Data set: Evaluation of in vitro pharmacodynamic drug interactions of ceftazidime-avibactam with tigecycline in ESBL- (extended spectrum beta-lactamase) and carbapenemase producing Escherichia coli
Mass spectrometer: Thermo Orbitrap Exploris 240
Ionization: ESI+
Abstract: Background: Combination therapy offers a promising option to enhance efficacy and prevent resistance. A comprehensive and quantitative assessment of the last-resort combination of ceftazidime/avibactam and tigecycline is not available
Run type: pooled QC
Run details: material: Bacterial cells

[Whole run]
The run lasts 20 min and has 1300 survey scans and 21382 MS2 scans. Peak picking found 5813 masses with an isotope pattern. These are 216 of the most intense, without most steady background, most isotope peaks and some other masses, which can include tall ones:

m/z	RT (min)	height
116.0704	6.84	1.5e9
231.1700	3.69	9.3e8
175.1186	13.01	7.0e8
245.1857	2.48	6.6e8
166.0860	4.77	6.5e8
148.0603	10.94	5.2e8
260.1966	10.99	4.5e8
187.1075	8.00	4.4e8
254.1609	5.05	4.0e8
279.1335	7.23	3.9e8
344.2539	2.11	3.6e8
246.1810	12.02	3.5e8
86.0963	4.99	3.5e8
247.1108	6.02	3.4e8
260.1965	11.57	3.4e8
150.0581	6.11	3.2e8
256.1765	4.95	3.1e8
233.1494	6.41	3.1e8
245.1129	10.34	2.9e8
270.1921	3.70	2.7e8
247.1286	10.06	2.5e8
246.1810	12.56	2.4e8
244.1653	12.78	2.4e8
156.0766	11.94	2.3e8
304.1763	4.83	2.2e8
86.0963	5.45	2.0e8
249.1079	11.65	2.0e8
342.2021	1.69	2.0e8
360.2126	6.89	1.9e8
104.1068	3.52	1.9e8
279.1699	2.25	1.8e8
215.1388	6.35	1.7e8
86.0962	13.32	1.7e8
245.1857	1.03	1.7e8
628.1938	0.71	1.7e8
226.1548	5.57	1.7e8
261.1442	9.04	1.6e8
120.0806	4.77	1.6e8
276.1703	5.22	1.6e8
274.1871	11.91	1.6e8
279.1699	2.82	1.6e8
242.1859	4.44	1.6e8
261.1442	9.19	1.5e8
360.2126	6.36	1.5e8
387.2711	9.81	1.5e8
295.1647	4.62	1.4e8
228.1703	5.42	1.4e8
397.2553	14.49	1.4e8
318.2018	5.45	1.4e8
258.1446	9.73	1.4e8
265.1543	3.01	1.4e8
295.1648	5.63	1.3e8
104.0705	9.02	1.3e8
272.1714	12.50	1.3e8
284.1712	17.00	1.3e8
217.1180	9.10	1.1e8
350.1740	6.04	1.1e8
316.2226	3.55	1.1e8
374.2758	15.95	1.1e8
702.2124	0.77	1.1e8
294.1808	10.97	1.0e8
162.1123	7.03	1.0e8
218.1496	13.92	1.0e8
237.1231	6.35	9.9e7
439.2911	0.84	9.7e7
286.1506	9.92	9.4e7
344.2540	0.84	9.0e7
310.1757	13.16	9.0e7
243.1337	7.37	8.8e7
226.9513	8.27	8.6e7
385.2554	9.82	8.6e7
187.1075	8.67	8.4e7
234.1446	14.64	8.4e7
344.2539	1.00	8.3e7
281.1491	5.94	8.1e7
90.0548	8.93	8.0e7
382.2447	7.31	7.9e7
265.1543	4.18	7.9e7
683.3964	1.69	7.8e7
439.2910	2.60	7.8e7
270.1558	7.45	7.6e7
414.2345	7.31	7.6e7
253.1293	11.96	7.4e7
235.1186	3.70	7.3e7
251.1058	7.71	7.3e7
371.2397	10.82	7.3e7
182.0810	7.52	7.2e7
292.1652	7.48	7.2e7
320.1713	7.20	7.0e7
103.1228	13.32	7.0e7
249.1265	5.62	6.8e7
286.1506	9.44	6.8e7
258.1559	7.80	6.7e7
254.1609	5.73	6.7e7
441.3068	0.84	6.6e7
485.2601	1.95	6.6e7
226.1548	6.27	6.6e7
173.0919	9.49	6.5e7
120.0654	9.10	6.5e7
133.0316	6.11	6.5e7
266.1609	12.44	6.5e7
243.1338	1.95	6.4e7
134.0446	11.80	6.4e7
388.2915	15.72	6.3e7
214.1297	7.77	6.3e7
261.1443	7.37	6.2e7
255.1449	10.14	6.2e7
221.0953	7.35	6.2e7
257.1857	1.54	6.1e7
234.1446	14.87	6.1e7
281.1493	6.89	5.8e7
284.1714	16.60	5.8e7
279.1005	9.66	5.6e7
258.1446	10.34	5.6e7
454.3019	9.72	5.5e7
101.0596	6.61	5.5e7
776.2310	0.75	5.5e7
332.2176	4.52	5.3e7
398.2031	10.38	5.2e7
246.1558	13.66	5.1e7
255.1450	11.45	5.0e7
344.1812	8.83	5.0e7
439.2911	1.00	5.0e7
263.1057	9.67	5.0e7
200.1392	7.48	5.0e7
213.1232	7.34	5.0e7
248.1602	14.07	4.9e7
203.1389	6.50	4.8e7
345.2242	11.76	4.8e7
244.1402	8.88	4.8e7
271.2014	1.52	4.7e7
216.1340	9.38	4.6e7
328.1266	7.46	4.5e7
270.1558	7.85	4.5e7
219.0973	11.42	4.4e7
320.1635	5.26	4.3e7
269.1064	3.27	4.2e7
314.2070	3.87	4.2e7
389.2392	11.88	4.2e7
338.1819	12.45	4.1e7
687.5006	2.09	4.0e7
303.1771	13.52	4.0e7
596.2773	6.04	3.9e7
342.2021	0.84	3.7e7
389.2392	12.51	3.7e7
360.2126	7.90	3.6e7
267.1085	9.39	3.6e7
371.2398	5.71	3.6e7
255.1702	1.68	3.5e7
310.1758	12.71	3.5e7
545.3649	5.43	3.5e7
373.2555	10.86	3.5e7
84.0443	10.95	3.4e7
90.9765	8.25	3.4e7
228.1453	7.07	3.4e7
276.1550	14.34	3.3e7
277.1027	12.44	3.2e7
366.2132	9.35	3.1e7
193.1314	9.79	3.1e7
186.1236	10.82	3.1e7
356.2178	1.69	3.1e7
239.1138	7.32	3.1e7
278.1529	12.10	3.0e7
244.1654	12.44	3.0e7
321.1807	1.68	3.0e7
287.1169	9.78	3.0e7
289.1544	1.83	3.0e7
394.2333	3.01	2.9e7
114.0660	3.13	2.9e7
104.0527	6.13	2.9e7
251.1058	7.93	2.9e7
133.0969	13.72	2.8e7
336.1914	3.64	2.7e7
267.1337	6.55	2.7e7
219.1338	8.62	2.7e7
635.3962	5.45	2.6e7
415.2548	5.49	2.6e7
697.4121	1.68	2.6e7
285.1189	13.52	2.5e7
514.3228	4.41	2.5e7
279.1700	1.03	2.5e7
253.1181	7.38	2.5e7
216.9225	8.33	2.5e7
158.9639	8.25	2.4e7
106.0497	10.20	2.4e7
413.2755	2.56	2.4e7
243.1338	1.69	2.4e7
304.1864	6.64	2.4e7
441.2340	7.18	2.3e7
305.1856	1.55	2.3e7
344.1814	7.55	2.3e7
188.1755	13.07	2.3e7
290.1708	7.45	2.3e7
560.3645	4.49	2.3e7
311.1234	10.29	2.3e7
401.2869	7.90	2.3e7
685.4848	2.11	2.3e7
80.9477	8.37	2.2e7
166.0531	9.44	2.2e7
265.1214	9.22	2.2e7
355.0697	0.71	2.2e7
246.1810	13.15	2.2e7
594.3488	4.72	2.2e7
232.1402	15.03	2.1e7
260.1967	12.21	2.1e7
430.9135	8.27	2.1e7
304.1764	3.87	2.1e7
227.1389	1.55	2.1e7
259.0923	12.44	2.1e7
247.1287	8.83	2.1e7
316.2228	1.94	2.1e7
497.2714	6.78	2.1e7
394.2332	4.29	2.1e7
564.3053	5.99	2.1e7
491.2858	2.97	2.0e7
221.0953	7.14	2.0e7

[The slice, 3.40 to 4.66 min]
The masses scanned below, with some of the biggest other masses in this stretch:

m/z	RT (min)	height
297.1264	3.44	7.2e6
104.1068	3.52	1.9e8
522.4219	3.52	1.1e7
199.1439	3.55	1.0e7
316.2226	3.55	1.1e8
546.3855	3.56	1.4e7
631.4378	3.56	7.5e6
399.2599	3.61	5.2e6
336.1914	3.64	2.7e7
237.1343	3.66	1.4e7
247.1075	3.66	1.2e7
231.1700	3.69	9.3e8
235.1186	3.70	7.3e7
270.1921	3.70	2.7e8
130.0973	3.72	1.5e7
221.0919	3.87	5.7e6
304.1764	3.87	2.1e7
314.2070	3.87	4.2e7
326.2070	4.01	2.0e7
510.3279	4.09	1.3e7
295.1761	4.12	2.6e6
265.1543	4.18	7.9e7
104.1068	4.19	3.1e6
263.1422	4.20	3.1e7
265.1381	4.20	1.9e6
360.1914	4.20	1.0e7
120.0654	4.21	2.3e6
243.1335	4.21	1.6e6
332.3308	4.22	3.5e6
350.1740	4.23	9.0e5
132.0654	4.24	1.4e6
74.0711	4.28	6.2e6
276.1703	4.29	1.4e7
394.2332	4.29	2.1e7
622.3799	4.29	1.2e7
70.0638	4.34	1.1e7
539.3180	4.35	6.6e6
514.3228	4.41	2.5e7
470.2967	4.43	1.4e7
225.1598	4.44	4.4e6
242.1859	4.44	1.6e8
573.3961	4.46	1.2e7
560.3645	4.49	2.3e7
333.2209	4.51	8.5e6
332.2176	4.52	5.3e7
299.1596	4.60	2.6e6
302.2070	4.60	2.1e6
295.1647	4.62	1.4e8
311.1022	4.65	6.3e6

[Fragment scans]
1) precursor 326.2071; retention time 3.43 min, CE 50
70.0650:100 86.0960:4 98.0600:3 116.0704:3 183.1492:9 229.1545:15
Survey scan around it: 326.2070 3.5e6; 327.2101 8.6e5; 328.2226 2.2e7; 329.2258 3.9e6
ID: Likely formula C16H27N3O4 ([M+H]+, ion C16H28N3O4+). Confidence 0.99.
Fragment ions: 70.0650: C4H8N+ | 86.0960: C5H12N+ | 183.1492: C10H19N2O+ (loss of C6H9NO3) | 229.1545: C11H21N2O3+ (loss of C5H7NO)
Possible structures for C16H27N3O4 [M+H]+ (probability): Pro-Ile-Pro, CCC(C)C(NC(=O)C1CCCN1)C(=O)N1CCCC1C(=O)O: 0.16 | Ile-Pro-Pro, CCC(C)C(N)C(=O)N1CCCC1C(=O)N1CCCC1C(=O)O: 0.08 | Pro-Leu-Pro, CC(C)CC(NC(=O)C1CCCN1)C(=O)N1CCCC1C(=O)O: 0.07 | something else: 0.69

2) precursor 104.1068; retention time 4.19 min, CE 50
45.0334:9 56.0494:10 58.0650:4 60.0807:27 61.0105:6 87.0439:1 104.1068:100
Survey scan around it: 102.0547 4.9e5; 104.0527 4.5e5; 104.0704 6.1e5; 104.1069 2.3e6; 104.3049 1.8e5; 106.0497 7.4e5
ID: [M]+ of C5H14NO, probably Choline, C[N+](C)(C)CCO. Confidence 0.89. Likely class: Organonitrogen compounds.
Fragment ions: 45.0334: C2H5O+ (loss of C3H9N) | 56.0494: C3H6N+ | 58.0650: C3H8N+ dimethyliminium | 60.0807: C3H10N+ protonated trimethylamine | 104.1068: C5H14NO+ precursor
Possible structures for C5H14NO [M]+ (probability): Choline, C[N+](C)(C)CCO: 0.89 | something else: 0.11

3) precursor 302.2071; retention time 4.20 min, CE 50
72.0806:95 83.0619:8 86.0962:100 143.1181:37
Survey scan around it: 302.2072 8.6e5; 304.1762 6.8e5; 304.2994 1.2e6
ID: [M+H]+ of C14H27N3O4; a weak lead is Val-Ile-Ala, CCC(C)C(NC(=O)C(N)C(C)C)C(=O)NC(C)C(=O)O or something close to it. Confidence 0.51.
Fragment ions: 72.0806: C4H10N+ | 86.0962: C5H12N+ | 143.1181: C7H15N2O+ (loss of C7H13NO3)

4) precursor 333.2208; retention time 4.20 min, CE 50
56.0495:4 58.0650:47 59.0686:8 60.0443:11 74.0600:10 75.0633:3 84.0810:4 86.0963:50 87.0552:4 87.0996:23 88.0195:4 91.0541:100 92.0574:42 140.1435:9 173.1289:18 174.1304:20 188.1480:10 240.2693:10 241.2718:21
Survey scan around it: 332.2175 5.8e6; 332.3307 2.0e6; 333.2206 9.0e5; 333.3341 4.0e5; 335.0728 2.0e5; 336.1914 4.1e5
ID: Likely formula C15H29N3O5 ([M+H]+, ion C15H30N3O5+). Confidence 0.93. Likely class: Carboxylic acids and derivatives. The selected precursor is its M+1 isotope peak.

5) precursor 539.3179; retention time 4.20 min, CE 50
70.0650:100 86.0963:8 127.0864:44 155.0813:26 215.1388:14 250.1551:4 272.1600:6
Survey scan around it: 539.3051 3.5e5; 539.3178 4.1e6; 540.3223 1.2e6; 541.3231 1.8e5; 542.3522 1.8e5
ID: [M+H]+ of C25H42N6O7; a weak lead is CCC(C)C(NC(=O)C1CCCN1C(=O)CN)C(=O)NCC(=O)N1CCCC1C(=O)NC(C(=O)O)C(C)C or something close to it. Confidence 0.52. Likely class: Polypeptides.
Fragment ions: 70.0650: C4H8N+ | 86.0963: C5H12N+ | 127.0864: C6H11N2O+ | 155.0813: C7H11N2O2+ | 215.1388: C10H19N2O3+ | 272.1600: C12H22N3O4+
Possible structures for C25H42N6O7 [M+H]+ (probability): CCC(C)C(NC(=O)C1CCCN1C(=O)CN)C(=O)NCC(=O)N1CCCC1C(=O)NC(C(=O)O)C(C)C: 0.24 | CC(C)CC(NC(=O)C1CCCN1C(=O)CN)C(=O)NCC(=O)N1CCCC1C(=O)NC(C(=O)O)C(C)C (in silico): 0.05 | something else: 0.71

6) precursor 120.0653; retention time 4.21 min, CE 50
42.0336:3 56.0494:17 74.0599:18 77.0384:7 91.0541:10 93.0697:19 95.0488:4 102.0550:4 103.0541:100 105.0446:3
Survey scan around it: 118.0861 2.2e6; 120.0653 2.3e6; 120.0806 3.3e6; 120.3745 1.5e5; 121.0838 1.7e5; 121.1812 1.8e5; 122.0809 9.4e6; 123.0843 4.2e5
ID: The ion is C4H10NO3+. The spectrum may be mixed.

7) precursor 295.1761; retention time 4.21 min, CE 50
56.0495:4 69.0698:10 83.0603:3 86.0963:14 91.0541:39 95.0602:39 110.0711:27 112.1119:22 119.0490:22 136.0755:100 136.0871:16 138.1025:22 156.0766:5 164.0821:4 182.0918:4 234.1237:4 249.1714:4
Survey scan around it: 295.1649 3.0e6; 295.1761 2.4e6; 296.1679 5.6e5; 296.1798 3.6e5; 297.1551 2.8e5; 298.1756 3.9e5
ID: Ion formula probably C14H23N4O3+. Confidence 0.64. The spectrum may be mixed.
Fragment ions: 69.0698: C5H9+ | 86.0963: C5H12N+ | 91.0541: C7H7+ | 95.0602: C5H7N2+ | 110.0711: C5H8N3+ (loss of C9H15NO3) | 112.1119: C7H14N+ (loss of C7H9N3O3) | 119.0490: C8H7O+ (loss of C6H16N4O2) | 136.0755: C8H10NO+ (loss of C6H13N3O2) | 136.0871: C7H10N3+ (loss of C7H13NO3) | 138.1025: C7H12N3+ (loss of C7H11NO3) | 156.0766: C6H10N3O2+ (loss of C8H13NO) | 182.0918: C8H12N3O2+ (loss of C6H11NO) | 234.1237: C12H16N3O2+ (loss of C2H7NO) | 249.1714: C13H21N4O+ (loss of CH2O2)

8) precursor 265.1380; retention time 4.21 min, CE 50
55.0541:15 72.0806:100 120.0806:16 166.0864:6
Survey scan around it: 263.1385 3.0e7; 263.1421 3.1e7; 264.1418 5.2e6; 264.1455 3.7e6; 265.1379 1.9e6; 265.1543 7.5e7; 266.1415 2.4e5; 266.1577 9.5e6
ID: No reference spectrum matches. No confident formula. By mass alone: 120.0806 C8H10N+, 72.0806 C4H10N+, 55.0541 C4H7+. The spectrum may be mixed.

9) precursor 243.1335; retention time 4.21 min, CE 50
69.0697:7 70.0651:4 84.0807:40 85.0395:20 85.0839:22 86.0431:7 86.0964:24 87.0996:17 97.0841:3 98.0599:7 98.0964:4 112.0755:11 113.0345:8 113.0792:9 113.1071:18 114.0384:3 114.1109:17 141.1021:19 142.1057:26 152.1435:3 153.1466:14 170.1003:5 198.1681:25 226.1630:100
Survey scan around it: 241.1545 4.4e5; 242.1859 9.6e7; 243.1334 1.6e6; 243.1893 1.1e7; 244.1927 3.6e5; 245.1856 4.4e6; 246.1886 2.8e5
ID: The ion is C11H19N2O4+. This scan alone may not settle the call. Much of the strong signal is not assigned to this ion. The spectrum may be mixed.

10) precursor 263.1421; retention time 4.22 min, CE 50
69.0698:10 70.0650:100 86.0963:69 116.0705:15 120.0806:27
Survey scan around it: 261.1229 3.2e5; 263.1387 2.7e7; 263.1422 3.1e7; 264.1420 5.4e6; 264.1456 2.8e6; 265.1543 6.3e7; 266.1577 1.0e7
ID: Likely formula C11H22N2O3S ([M+H]+, ion C11H23N2O3S+). Confidence 0.93. Likely class: Carboxylic acids and derivatives.
Fragment ions: 69.0698: C5H9+ (loss of C6H14N2O3S) | 70.0650: C4H8N+ (loss of C7H15NO3S) | 86.0963: C5H12N+ (loss of C6H11NO3S) | 116.0705: C5H10NO2+ (loss of C6H13NOS) | 120.0806: C8H10N+
Possible structures for C11H22N2O3S [M+H]+ (probability): Leu-met, CSCCC(NC(=O)C(N)CC(C)C)C(=O)O: 0.17 | H-Ile-Met-OH, CCC(C)C(N)C(=O)NC(CCSC)C(=O)O: 0.07 | something else: 0.76

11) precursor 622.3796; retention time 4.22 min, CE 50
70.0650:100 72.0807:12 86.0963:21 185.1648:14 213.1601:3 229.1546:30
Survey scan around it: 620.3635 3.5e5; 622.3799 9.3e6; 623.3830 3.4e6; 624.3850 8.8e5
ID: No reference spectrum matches. No confident formula. By mass alone: 86.0963 C5H12N+, 72.0807 C4H10N+, 70.0650 C4H8N+.

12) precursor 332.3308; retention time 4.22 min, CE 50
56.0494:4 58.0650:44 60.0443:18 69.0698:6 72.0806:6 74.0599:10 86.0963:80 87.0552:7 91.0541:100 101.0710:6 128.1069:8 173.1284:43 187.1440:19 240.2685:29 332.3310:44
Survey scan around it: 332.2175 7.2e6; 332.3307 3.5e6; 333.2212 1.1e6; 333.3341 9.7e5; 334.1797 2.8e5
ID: Likely Benzyl-dimethyl-tetradecylammonium, CCCCCCCCCCCCCC[N+](C)(C)Cc1ccccc1 or a close isomer (C23H42N, [M]+). Confidence 0.79. Likely class: Benzene and substituted derivatives. The spectrum may be mixed.
Fragment ions: 58.0650: C3H8N+ | 69.0698: C5H9+ | 72.0806: C4H10N+ | 86.0963: C5H12N+ | 91.0541: C7H7+ | 240.2685: C16H34N+ (loss of C7H8) | 332.3310: C23H42N+ precursor

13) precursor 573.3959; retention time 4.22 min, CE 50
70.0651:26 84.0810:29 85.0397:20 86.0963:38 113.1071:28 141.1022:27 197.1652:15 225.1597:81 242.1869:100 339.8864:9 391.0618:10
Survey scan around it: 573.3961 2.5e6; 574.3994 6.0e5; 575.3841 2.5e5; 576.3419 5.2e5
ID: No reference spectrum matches. Tentative formulas, best first: C27H53N6O7+, score 0.16. By mass alone: 141.1022 C7H13N2O+, 113.1071 C6H13N2+, 86.0963 C5H12N+, 85.0397 C3H5N2O+, 84.0810 C5H10N+, 70.0651 C4H8N+.

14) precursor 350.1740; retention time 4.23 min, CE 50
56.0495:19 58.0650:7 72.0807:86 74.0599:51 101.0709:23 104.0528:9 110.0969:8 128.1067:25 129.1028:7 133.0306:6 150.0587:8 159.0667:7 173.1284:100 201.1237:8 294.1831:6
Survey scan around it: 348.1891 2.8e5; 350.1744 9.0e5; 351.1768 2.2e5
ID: [M+H]+ of C14H27N3O5S; a weak lead is Thr-Val-Met, CSCCC(NC(=O)C(NC(=O)C(N)C(C)O)C(C)C)C(=O)O or something close to it. Confidence 0.67. Likely class: Carboxylic acids and derivatives.
Fragment ions: 56.0495: C3H6N+ | 58.0650: C3H8N+ | 72.0807: C4H10N+ | 74.0599: C3H8NO+ | 101.0709: C4H9N2O+ | 104.0528: C4H10NS+ | 110.0969: C7H12N+ | 128.1067: C7H14NO+ | 129.1028: C6H13N2O+ | 150.0587: C5H12NO2S+ | 173.1284: C8H17N2O2+ (loss of C6H11NO3S) | 201.1237: C9H17N2O3+ (loss of C5H11NO2S)

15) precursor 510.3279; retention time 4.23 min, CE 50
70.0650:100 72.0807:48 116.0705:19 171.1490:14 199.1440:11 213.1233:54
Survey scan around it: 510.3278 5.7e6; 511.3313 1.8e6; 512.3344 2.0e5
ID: [M+H]+ of C25H43N5O6; a weak lead is CC(C)C(N)C(=O)NC(C(=O)NC(C(=O)N1CCCC1C(=O)N1CCCC1C(=O)O)C(C)C)C(C)C or something close to it. Confidence 0.53. Likely class: Polypeptides.
Fragment ions: 70.0650: C4H8N+ | 72.0807: C4H10N+ | 116.0705: C5H10NO2+ | 171.1490: C9H19N2O+ | 199.1440: C10H19N2O2+ | 213.1233: C10H17N2O3+
Possible structures for C25H43N5O6 [M+H]+ (probability): CC(C)C(N)C(=O)NC(C(=O)NC(C(=O)N1CCCC1C(=O)N1CCCC1C(=O)O)C(C)C)C(C)C: 0.47 | something else: 0.53

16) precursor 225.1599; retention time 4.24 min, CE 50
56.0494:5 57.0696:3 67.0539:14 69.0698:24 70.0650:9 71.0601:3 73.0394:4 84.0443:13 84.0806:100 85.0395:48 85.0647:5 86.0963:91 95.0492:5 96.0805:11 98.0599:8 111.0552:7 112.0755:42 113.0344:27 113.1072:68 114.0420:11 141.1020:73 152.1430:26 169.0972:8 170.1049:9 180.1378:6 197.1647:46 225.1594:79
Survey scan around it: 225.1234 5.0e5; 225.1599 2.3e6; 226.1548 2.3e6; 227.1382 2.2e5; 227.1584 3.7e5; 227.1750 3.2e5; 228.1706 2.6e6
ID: Likely formula C12H20N2O2 ([M+H]+, ion C12H21N2O2+). Confidence 0.80.
Fragment ions: 56.0494: C3H6N+ (loss of C9H15NO2) | 67.0539: C5H7+ (loss of C7H14N2O2) | 69.0698: C5H9+ (loss of C7H12N2O2) | 70.0650: C4H8N+ (loss of C8H13NO2) | 84.0443: C4H6NO+ (loss of C8H15NO) | 84.0806: C5H10N+ (loss of C7H11NO2) | 85.0395: C3H5N2O+ (loss of C9H16O) | 85.0647: C5H9O+ (loss of C7H12N2O) | 86.0963: C5H12N+ (loss of C7H9NO2) | 95.0492: C6H7O+ (loss of C6H14N2O) | 96.0805: C6H10N+ (loss of C6H11NO2) | 98.0599: C5H8NO+ (loss of C7H13NO) | 111.0552: C5H7N2O+ (loss of C7H14O) | 112.0755: C6H10NO+ (loss of C6H11NO) | 113.0344: C4H5N2O2+ (loss of C8H16) | 113.1072: C6H13N2+ (loss of C6H8O2) | 141.1020: C7H13N2O+ (loss of C5H8O) | 152.1430: C10H18N+ (loss of C2H3NO2) | 169.0972: C8H13N2O2+ (loss of C4H8) | 180.1378: C11H18NO+ (loss of CH3NO) | 197.1647: C11H21N2O+ (loss of CO) | 225.1594: C12H21N2O2+ precursor

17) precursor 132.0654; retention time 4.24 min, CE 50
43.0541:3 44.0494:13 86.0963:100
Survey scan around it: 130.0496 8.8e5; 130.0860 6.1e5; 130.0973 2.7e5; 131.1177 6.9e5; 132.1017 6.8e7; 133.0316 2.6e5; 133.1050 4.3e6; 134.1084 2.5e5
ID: The ion is C5H10NO3+. Much of the strong signal is not assigned to this ion. The spectrum may be mixed.

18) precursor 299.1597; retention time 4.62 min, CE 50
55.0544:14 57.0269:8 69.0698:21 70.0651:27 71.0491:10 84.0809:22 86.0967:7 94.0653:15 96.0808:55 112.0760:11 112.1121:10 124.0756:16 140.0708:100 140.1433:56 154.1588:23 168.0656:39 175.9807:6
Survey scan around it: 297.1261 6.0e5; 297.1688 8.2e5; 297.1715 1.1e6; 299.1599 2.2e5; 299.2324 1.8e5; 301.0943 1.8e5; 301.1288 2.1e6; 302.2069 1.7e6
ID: Likely formula C14H22N2O5 ([M+H]+, ion C14H23N2O5+). Confidence 0.73.
Fragment ions: 55.0544: C4H7+ | 69.0698: C5H9+ | 70.0651: C4H8N+ | 71.0491: C4H7O+ | 84.0809: C5H10N+ | 86.0967: C5H12N+ | 94.0653: C6H8N+ | 96.0808: C6H10N+ | 112.0760: C6H10NO+ (loss of C8H13NO4) | 112.1121: C7H14N+ (loss of C7H9NO5) | 124.0756: C7H10NO+ (loss of C7H13NO4) | 140.0708: C7H10NO2+ (loss of C7H13NO3) | 140.1433: C9H18N+ (loss of C5H5NO5) | 154.1588: C10H20N+ (loss of C4H3NO5) | 168.0656: C8H10NO3+ (loss of C6H13NO2)

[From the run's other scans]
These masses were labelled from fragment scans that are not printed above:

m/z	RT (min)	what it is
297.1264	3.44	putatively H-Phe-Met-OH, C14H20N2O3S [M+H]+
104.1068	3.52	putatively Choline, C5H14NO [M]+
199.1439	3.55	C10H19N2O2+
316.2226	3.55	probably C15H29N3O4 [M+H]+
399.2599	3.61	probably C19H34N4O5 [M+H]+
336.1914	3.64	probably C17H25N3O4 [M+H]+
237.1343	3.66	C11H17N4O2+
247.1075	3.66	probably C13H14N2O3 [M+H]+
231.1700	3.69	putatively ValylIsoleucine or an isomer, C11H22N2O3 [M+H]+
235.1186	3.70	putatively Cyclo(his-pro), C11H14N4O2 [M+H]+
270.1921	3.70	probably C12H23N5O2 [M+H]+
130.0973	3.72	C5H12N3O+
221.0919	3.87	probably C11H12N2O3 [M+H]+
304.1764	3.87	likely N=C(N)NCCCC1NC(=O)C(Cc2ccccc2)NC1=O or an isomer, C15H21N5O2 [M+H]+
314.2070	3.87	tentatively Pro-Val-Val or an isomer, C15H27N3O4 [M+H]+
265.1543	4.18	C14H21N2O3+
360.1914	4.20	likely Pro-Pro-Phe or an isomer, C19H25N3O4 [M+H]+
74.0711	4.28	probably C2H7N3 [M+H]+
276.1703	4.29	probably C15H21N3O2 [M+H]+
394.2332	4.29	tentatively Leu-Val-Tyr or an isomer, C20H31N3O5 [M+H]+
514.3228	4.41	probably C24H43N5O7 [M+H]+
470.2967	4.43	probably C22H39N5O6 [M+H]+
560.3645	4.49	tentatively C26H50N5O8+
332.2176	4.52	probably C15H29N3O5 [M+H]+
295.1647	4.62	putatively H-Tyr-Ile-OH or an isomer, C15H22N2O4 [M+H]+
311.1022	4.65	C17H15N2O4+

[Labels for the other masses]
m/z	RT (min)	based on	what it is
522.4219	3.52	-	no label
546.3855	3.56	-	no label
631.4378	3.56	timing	probably [2M+H]+ of the molecule that gives 316.2226 (C15H29N3O4)
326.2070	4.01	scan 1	probably C16H27N3O4 [M+H]+
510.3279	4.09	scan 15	tentatively CC(C)C(N)C(=O)NC(C(=O)NC(C(=O)N1CCCC1C(=O)N1CCCC1C(=O)O)C(C)C)C(C)C or an isomer, C25H43N5O6 [M+H]+
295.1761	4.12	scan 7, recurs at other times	tentatively C14H23N4O3+ (the spectrum may be mixed) (perhaps background, or a peak's tail)
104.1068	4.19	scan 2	likely Choline, C5H14NO [M]+
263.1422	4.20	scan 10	probably C11H22N2O3S [M+H]+
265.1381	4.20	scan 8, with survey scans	probably an isotope peak of 263.1422
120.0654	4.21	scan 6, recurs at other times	probably C4H10NO3+ (the spectrum may be mixed) (perhaps background, or a peak's tail)
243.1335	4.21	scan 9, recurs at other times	probably C11H19N2O4+ (the spectrum may be mixed) (perhaps background, or a peak's tail)
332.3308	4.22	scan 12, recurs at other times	likely Benzyl-dimethyl-tetradecylammonium or an isomer, C23H42N [M]+ (the spectrum may be mixed), usually a lab contaminant (perhaps background, or a peak's tail)
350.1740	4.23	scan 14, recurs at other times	tentatively Thr-Val-Met or an isomer, C14H27N3O5S [M+H]+ (perhaps background, or a peak's tail)
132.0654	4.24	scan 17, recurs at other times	probably C5H10NO3+ (the spectrum may be mixed) (perhaps background, or a peak's tail)
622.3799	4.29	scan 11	no label
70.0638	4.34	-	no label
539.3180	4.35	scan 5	tentatively CCC(C)C(NC(=O)C1CCCN1C(=O)CN)C(=O)NCC(=O)N1CCCC1C(=O)NC(C(=O)O)C(C)C or an isomer, C25H42N6O7 [M+H]+
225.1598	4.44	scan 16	probably C12H20N2O2 [M+H]+
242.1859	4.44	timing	probably [M+NH4]+ of the molecule that gives 225.1598 (C12H20N2O2)
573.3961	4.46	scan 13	no label
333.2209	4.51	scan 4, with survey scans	probably an isotope peak of 332.2176
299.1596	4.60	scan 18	probably C14H22N2O5 [M+H]+
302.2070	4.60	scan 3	tentatively Val-Ile-Ala or an isomer, C14H27N3O4 [M+H]+

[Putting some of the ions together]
- At 3.55 min, 2 masses probably come from one molecule, C15H29N3O4: 316.2226 [M+H]+ and 631.4378 [2M+H]+.
- At 4.44 min, 2 masses probably come from one molecule, C12H20N2O2: 225.1598 [M+H]+ and 242.1859 [M+NH4]+.